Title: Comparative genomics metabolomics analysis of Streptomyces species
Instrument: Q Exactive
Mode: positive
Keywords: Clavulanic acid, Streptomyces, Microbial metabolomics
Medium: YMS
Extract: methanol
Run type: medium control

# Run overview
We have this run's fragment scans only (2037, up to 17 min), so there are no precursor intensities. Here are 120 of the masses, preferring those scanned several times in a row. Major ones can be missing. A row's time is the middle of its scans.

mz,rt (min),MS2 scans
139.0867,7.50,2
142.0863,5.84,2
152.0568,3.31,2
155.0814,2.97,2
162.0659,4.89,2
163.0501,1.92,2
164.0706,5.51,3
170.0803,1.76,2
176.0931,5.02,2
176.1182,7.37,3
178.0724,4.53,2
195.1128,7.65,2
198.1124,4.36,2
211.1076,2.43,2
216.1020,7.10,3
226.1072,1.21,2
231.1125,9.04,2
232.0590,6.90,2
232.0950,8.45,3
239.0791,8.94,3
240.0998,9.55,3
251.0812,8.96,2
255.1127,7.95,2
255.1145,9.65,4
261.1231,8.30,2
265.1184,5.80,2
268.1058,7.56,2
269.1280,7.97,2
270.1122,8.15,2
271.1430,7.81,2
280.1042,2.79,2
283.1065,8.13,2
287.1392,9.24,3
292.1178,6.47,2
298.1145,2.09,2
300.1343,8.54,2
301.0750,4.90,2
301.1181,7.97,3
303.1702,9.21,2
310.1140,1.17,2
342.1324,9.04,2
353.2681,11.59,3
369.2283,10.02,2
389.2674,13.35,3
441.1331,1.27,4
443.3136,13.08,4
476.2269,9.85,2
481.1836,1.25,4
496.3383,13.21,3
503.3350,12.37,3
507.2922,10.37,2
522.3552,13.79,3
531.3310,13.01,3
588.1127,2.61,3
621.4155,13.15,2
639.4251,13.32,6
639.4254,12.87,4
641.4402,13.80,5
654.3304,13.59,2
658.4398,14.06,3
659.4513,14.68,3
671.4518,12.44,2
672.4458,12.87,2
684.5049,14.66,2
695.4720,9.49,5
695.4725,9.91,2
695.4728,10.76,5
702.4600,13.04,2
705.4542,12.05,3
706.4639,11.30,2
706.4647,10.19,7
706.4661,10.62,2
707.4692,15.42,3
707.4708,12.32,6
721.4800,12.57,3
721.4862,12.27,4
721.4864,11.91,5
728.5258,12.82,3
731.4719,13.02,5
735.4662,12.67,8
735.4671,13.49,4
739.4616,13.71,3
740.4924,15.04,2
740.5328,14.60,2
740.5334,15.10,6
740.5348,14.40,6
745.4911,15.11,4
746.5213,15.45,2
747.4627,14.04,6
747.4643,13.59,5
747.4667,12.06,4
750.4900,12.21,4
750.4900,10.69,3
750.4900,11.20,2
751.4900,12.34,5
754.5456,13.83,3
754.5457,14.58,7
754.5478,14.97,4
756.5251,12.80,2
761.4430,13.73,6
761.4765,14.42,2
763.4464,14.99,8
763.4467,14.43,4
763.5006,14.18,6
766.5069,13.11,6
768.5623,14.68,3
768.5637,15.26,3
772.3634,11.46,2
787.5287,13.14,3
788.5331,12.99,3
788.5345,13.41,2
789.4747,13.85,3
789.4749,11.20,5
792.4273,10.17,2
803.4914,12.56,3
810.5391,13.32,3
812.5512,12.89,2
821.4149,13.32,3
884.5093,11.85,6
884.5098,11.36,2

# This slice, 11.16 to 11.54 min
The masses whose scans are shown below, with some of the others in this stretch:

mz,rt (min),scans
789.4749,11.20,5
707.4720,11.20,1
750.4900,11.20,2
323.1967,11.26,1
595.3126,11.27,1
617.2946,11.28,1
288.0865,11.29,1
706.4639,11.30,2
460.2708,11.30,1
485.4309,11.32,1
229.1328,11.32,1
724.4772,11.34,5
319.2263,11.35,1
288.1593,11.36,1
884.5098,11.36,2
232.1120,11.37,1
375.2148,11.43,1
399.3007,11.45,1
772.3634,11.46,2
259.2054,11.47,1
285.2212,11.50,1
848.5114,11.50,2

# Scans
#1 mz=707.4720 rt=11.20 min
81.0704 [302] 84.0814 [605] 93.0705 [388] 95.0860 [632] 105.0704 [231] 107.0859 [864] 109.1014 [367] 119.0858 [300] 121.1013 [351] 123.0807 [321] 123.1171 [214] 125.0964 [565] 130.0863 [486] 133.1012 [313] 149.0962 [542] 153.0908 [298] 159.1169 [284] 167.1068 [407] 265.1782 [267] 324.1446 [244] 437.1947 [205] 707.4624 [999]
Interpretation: Small ions: 159.1169 C12H15+, 149.0962 C10H13O+, 133.1012 C10H13+, 130.0863 C6H12NO2+, 125.0964 C8H13O+, 123.1171 C9H15+, 123.0807 C8H11O+, 121.1013 C9H13+, 119.0858 C9H11+, 109.1014 C8H13+, 107.0859 C8H11+, 105.0704 C8H9+, 95.0860 C7H11+, 93.0705 C7H9+, 84.0814 C5H10N+, 81.0704 C6H9+.

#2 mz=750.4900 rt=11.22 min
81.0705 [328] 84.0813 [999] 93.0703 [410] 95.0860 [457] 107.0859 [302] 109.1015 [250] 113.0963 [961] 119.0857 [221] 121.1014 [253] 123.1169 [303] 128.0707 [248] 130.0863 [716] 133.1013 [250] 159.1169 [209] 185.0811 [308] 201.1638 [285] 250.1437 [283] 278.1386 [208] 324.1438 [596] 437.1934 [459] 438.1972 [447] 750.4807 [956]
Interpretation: Ranked ion formulas (unconfirmed): C38H73NO11P+ 0.66; C40H68N3O10+ 0.21. Top candidate: [M+H]+ of C38H72NO11P. If C38H73NO11P+: assigned product ions: 437.1934 C19H34O9P+, 324.1438 C16H22NO6+, 278.1386 C15H20NO4+, 250.1437 C14H20NO3+, 201.1638 C15H21+, 185.0811 C9H13O4+, 159.1169 C12H15+, 133.1013 C10H13+, 130.0863 C6H12NO2+, 128.0707 C6H10NO2+, 123.1169 C9H15+, 121.1014 C9H13+, 119.0857 C9H11+, 113.0963 C7H13O+, 109.1015 C8H13+, 107.0859 C8H11+, 95.0860 C7H11+, 93.0703 C7H9+, 84.0813 C5H10N+, 81.0705 C6H9+.

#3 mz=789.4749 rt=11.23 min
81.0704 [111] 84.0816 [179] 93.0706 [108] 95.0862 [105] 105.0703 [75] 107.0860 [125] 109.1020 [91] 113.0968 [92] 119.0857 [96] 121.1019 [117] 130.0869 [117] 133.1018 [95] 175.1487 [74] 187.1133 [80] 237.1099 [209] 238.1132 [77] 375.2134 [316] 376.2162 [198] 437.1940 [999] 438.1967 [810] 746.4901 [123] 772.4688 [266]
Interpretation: Small ions: 133.1018 C10H13+, 130.0869 C6H12NO2+, 121.1019 C9H13+, 119.0857 C9H11+, 113.0968 C7H13O+, 107.0860 C8H11+, 105.0703 C8H9+, 95.0862 C7H11+, 81.0704 C6H9+.

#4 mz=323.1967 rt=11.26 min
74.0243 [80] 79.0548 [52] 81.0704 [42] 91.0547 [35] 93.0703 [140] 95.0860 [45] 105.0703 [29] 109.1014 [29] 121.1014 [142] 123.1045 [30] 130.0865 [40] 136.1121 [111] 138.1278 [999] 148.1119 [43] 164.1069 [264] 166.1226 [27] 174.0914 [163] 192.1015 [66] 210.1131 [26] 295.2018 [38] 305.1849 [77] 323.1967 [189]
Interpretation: Best ion formula, uncertain: C17H27N2O4+. Confidence 0.65.
Fragment ions: 323.1967 = precursor; 192.1015 = C11H14NO2+; 174.0914 = C11H12NO+; 164.1069 = C10H14NO+; 148.1119 = C10H14N+; 138.1278 = C9H16N+; 136.1121 = C9H14N+; 121.1014 = C9H13+; 95.0860 = C7H11+; 93.0703 = C7H9+; 81.0704 = C6H9+; 79.0548 = C6H7+; 74.0243 = C2H4NO2+

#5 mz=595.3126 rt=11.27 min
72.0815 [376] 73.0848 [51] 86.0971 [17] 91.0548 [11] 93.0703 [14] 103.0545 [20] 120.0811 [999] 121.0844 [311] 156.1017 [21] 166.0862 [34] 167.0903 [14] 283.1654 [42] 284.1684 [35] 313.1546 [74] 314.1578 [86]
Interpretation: Composition C32H43N4O7+; not identified further. This ion alone may not settle the call. Confidence 0.96.
Fragment ions: 313.1546 = C18H21N2O3+; 283.1654 = C14H23N2O4+; 120.0811 = C8H10N+; 72.0815 = C4H10N+

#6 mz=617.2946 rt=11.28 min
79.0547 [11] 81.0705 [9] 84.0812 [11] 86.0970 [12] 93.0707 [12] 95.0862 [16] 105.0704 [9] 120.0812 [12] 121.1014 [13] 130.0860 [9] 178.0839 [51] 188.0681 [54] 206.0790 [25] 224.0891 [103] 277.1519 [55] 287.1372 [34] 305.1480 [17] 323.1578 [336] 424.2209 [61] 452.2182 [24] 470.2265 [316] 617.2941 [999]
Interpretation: C32H42N4NaO7+; most likely C32H42N4O7 as [M+Na]+. No structure assigned. Confidence 0.97.
Fragment ions: 617.2941 = precursor; 470.2265 = C23H33N3NaO6+; 452.2182 = C25H30N3O5+; 424.2209 = C22H31N3NaO4+; 323.1578 = C14H24N2NaO5+; 305.1480 = C14H22N2NaO4+; 287.1372 = C14H20N2NaO3+; 224.0891 = C9H15NNaO4+; 206.0790 = C9H13NNaO3+; 188.0681 = C9H11NNaO2+; 178.0839 = C8H13NNaO2+; 95.0862 = C7H11+

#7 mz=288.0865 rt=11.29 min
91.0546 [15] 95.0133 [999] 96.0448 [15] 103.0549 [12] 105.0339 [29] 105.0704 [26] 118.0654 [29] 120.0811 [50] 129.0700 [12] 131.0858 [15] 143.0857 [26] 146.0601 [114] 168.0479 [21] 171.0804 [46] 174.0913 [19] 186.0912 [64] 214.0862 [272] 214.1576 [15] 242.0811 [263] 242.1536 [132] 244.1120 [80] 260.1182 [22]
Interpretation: C15H14NO5+; most likely C15H13NO5 as [M+H]+. No structure assigned. Confidence 0.98. Class: Carboxylic acids and derivatives.
Ranked candidates for C15H13NO5 [M+H]+: O=C(NC(Cc1ccccc1)C(=O)O)C(=O)c1ccco1 (in silico): 12%; O=C(O)C(=O)C(Cc1ccccc1)NC(=O)c1ccco1 (in silico): 5%; not listed: 83%
Fragment ions: 242.0811 = C14H12NO3+ (CH2O2 lost); 214.0862 = C13H12NO2+ (C2H2O3 lost); 186.0912 = C12H12NO+; 171.0804 = C12H11O+; 146.0601 = C9H8NO+; 120.0811 = C8H10N+; 95.0133 = C5H3O2+

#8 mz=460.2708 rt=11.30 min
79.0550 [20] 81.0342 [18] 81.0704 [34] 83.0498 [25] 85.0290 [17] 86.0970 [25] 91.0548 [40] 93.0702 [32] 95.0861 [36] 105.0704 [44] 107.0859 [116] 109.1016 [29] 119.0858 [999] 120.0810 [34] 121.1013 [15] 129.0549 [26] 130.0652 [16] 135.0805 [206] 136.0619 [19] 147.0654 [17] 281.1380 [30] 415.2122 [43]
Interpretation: Small ions: 135.0805 C9H11O+, 119.0858 C9H11+, 107.0859 C8H11+.

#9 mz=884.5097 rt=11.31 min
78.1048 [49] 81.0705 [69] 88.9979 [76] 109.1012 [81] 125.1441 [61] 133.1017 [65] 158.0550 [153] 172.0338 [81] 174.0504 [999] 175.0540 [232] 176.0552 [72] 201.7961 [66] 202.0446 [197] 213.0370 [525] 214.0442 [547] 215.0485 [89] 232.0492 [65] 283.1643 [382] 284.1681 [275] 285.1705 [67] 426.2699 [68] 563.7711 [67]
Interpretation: Small ions: 133.1017 C10H13+, 109.1012 C8H13+, 81.0705 C6H9+.

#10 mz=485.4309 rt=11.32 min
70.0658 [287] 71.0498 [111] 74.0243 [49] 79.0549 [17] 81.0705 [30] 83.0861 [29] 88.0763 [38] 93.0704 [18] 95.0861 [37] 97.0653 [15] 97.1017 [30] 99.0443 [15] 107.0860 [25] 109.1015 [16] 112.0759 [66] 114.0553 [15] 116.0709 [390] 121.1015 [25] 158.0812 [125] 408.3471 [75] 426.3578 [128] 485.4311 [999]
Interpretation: Mass differences fit C3H9N to 426.3578. Small ions: 158.0812 C7H12NO3+, 121.1015 C9H13+, 116.0709 C5H10NO2+, 112.0759 C6H10NO+, 107.0860 C8H11+, 97.1017 C7H13+, 95.0861 C7H11+, 88.0763 C4H10NO+, 83.0861 C6H11+, 81.0705 C6H9+, 74.0243 C2H4NO2+.

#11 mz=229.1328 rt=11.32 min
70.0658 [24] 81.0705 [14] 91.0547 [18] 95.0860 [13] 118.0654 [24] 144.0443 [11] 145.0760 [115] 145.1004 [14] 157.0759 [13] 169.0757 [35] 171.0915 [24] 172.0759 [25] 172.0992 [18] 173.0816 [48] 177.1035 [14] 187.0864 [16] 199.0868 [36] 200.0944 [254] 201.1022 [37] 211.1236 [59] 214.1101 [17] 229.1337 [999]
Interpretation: Best ion formula, uncertain: C14H17N2O+. This spectrum alone may not be enough to confirm it. Confidence 0.57.
Ranked candidates for C14H16N2O [M+H]+: Aureusimine B, CC(C)c1ncc(Cc2ccccc2)[nH]c1=O: 38%; not listed: 62%
Fragment ions: 229.1337 = precursor; 211.1236 = C14H15N2+ (H2O lost); 201.1022 = C12H13N2O+ (C2H4 lost); 200.0944 = C12H12N2O+•; 199.0868 = C12H11N2O+ (C2H6 lost); 187.0864 = C11H11N2O+ (C3H6 lost); 177.1035 = C10H13N2O+ (C4H4 lost); 172.0759 = C11H10NO+ (C3H7N lost); 171.0915 = C11H11N2+ (C3H6O lost); 169.0757 = C11H9N2+ (C3H8O lost); 157.0759 = C10H9N2+ (C4H8O lost); 145.0760 = C9H9N2+ (C5H8O lost); 144.0443 = C9H6NO+ (C5H11N lost); 118.0654 = C8H8N+; 95.0860 = C7H11+; 91.0547 = C7H7+; 81.0705 = C6H9+; 70.0658 = C4H8N+

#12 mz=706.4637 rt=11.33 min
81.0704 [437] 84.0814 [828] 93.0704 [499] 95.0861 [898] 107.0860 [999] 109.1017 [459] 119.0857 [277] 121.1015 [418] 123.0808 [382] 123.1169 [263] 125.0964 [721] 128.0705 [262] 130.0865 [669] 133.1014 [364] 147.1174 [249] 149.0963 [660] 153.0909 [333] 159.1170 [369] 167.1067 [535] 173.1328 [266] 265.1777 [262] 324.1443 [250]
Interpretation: Ranked ion formulas (unconfirmed): C38H64N3O9+ 0.43; C36H69NO10P+ 0.29. Small ions: 173.1328 C13H17+, 159.1170 C12H15+, 149.0963 C10H13O+, 147.1174 C11H15+, 133.1014 C10H13+, 130.0865 C6H12NO2+, 128.0705 C6H10NO2+, 125.0964 C8H13O+, 123.1169 C9H15+, 123.0808 C8H11O+, 121.1015 C9H13+, 119.0857 C9H11+, 109.1017 C8H13+, 107.0860 C8H11+, 95.0861 C7H11+, 93.0704 C7H9+, 84.0814 C5H10N+, 81.0704 C6H9+.

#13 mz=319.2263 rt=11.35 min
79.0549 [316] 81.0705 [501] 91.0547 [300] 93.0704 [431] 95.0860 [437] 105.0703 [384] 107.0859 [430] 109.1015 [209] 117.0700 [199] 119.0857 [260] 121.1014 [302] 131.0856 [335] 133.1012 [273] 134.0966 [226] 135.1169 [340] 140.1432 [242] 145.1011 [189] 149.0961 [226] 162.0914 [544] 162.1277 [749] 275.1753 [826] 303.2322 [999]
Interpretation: C20H31O3+; most likely C20H30O3 as [M+H]+. No structure assigned. Confidence 0.77.
Fragment ions: 149.0961 = C10H13O+; 145.1011 = C11H13+; 135.1169 = C10H15+; 133.1012 = C10H13+; 131.0856 = C10H11+; 121.1014 = C9H13+; 119.0857 = C9H11+; 117.0700 = C9H9+; 109.1015 = C8H13+; 107.0859 = C8H11+; 105.0703 = C8H9+; 95.0860 = C7H11+; 93.0704 = C7H9+; 91.0547 = C7H7+; 81.0705 = C6H9+; 79.0549 = C6H7+

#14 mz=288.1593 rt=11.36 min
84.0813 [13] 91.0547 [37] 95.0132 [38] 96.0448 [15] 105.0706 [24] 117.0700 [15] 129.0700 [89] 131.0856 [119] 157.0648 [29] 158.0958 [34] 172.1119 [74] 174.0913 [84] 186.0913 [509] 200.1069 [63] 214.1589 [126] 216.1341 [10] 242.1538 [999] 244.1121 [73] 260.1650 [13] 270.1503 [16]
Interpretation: C17H22NO3+; most likely C17H21NO3 as [M+H]+. No structure assigned. Confidence 0.95.
Fragment ions: 242.1538 = C16H20NO+ (CH2O2 lost); 214.1589 = C15H20N+ (C2H2O3 lost); 200.1069 = C13H14NO+ (C4H8O2 lost); 186.0913 = C12H12NO+; 174.0913 = C11H12NO+; 172.1119 = C12H14N+; 131.0856 = C10H11+; 129.0700 = C10H9+

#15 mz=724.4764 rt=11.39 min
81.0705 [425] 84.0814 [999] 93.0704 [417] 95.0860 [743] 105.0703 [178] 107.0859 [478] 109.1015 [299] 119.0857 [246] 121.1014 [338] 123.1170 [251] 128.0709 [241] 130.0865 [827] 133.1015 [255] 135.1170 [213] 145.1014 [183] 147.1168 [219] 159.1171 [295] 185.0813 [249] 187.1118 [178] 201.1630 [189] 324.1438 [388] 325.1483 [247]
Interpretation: Ranked ion formulas (unconfirmed): C43H66NO8+ 0.09. Small ions: 159.1171 C12H15+, 147.1168 C11H15+, 145.1014 C11H13+, 135.1170 C10H15+, 133.1015 C10H13+, 130.0865 C6H12NO2+, 128.0709 C6H10NO2+, 123.1170 C9H15+, 121.1014 C9H13+, 119.0857 C9H11+, 109.1015 C8H13+, 107.0859 C8H11+, 105.0703 C8H9+, 95.0860 C7H11+, 93.0704 C7H9+, 84.0814 C5H10N+, 81.0705 C6H9+.

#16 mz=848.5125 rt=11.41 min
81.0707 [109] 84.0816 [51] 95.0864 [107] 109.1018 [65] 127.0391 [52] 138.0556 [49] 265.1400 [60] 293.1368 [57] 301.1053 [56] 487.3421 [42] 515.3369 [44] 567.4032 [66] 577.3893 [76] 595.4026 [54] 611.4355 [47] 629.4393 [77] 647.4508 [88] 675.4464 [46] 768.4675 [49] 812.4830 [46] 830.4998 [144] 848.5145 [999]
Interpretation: Small ions: 138.0556 C7H8NO2+, 127.0391 C6H7O3+, 109.1018 C8H13+.

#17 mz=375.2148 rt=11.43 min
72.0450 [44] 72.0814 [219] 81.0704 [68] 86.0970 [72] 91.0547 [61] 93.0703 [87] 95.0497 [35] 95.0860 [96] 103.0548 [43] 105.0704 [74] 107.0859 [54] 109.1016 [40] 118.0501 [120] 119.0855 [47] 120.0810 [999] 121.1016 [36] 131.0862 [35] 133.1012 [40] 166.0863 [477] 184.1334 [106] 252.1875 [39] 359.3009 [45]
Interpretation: Small ions: 120.0810 C8H10N+, 118.0501 C4H8NO3+, 107.0859 C8H11+, 105.0704 C8H9+, 95.0860 C7H11+, 93.0703 C7H9+, 91.0547 C7H7+, 86.0970 C5H12N+, 81.0704 C6H9+, 72.0814 C4H10N+.

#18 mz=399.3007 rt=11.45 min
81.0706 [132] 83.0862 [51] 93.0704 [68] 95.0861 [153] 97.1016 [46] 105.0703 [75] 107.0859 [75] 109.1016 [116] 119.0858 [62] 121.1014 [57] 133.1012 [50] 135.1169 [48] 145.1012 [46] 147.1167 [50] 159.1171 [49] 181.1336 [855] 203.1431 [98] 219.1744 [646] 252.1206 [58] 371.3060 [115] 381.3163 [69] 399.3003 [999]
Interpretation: Best ion formula, uncertain: C25H39N2O2+. Confidence 0.82.
Fragment ions: 399.3003 = precursor; 371.3060 = C24H39N2O+ (CO lost); 219.1744 = C15H23O+; 203.1431 = C14H19O+; 181.1336 = C10H17N2O+; 159.1171 = C12H15+; 147.1167 = C11H15+; 145.1012 = C11H13+; 135.1169 = C10H15+; 133.1012 = C10H13+; 121.1014 = C9H13+; 119.0858 = C9H11+; 109.1016 = C8H13+; 107.0859 = C8H11+; 105.0703 = C8H9+; 97.1016 = C7H13+; 95.0861 = C7H11+; 93.0704 = C7H9+; 83.0862 = C6H11+; 81.0706 = C6H9+

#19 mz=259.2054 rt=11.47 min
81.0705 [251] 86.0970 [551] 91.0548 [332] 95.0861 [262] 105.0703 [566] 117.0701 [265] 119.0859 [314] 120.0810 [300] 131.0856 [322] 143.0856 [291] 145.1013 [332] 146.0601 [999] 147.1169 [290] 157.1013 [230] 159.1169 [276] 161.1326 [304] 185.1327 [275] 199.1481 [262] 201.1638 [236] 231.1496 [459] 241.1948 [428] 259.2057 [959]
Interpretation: Mass differences fit H2O to 241.1948. Small ions: 161.1326 C12H17+, 159.1169 C12H15+, 157.1013 C12H13+, 147.1169 C11H15+, 145.1013 C11H13+, 143.0856 C11H11+, 131.0856 C10H11+, 119.0859 C9H11+, 117.0701 C9H9+, 105.0703 C8H9+, 95.0861 C7H11+, 91.0548 C7H7+, 81.0705 C6H9+.

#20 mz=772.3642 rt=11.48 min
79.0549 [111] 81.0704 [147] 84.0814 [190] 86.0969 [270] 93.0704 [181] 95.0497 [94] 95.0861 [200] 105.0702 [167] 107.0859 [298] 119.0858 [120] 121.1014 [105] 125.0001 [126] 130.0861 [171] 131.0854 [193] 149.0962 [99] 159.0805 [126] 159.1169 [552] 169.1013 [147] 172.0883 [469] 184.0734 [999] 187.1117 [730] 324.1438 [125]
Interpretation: Small ions: 169.1013 C13H13+, 159.1169 C12H15+, 149.0962 C10H13O+, 131.0854 C10H11+, 130.0861 C6H12NO2+, 121.1014 C9H13+, 119.0858 C9H11+, 107.0859 C8H11+, 105.0702 C8H9+, 95.0861 C7H11+, 95.0497 C6H7O+, 93.0704 C7H9+, 86.0969 C5H12N+, 84.0814 C5H10N+, 81.0704 C6H9+, 79.0549 C6H7+.

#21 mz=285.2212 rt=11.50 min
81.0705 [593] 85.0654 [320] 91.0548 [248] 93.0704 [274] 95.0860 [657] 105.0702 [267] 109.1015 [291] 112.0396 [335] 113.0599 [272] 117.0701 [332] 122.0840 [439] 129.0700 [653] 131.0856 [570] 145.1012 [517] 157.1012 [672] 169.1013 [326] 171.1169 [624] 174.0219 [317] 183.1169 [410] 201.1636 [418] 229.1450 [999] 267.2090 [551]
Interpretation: Composition C20H29O+; not identified further. Confidence 0.96.
Fragment ions: 201.1636 = C15H21+ (C5H8O lost); 183.1169 = C14H15+; 171.1169 = C13H15+; 169.1013 = C13H13+; 157.1012 = C12H13+; 145.1012 = C11H13+; 131.0856 = C10H11+; 129.0700 = C10H9+; 117.0701 = C9H9+; 109.1015 = C8H13+; 105.0702 = C8H9+; 95.0860 = C7H11+; 93.0704 = C7H9+; 91.0548 = C7H7+; 85.0654 = C5H9O+; 81.0705 = C6H9+

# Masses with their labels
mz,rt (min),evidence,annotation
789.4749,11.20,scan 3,unknown
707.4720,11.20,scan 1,unknown
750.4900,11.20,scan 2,unknown
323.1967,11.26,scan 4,tentatively C17H27N2O4+
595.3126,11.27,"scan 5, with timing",probably [M+H]+ of the molecule that gives 617.2946 (C32H42N4O7)
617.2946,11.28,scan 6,probably C32H42N4O7 [M+Na]+
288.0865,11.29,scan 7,probably C15H13NO5 [M+H]+
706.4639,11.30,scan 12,unknown
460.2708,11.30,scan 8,unknown
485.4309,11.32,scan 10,unknown
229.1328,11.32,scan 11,tentatively C14H17N2O+
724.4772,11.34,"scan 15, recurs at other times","unknown (perhaps background, or a peak's tail)"
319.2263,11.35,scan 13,probably C20H30O3 [M+H]+
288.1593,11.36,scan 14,probably C17H21NO3 [M+H]+
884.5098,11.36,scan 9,unknown
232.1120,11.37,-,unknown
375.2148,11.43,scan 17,unknown
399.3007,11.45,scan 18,tentatively C25H39N2O2+
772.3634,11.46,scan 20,unknown
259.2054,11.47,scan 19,unknown
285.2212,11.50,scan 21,C20H29O+
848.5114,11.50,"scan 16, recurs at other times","unknown (perhaps background, or a peak's tail)"

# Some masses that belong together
- At 11.28 min, 2 masses probably come from one molecule, C32H42N4O7: 617.2946 [M+Na]+ and 595.3126 [M+H]+.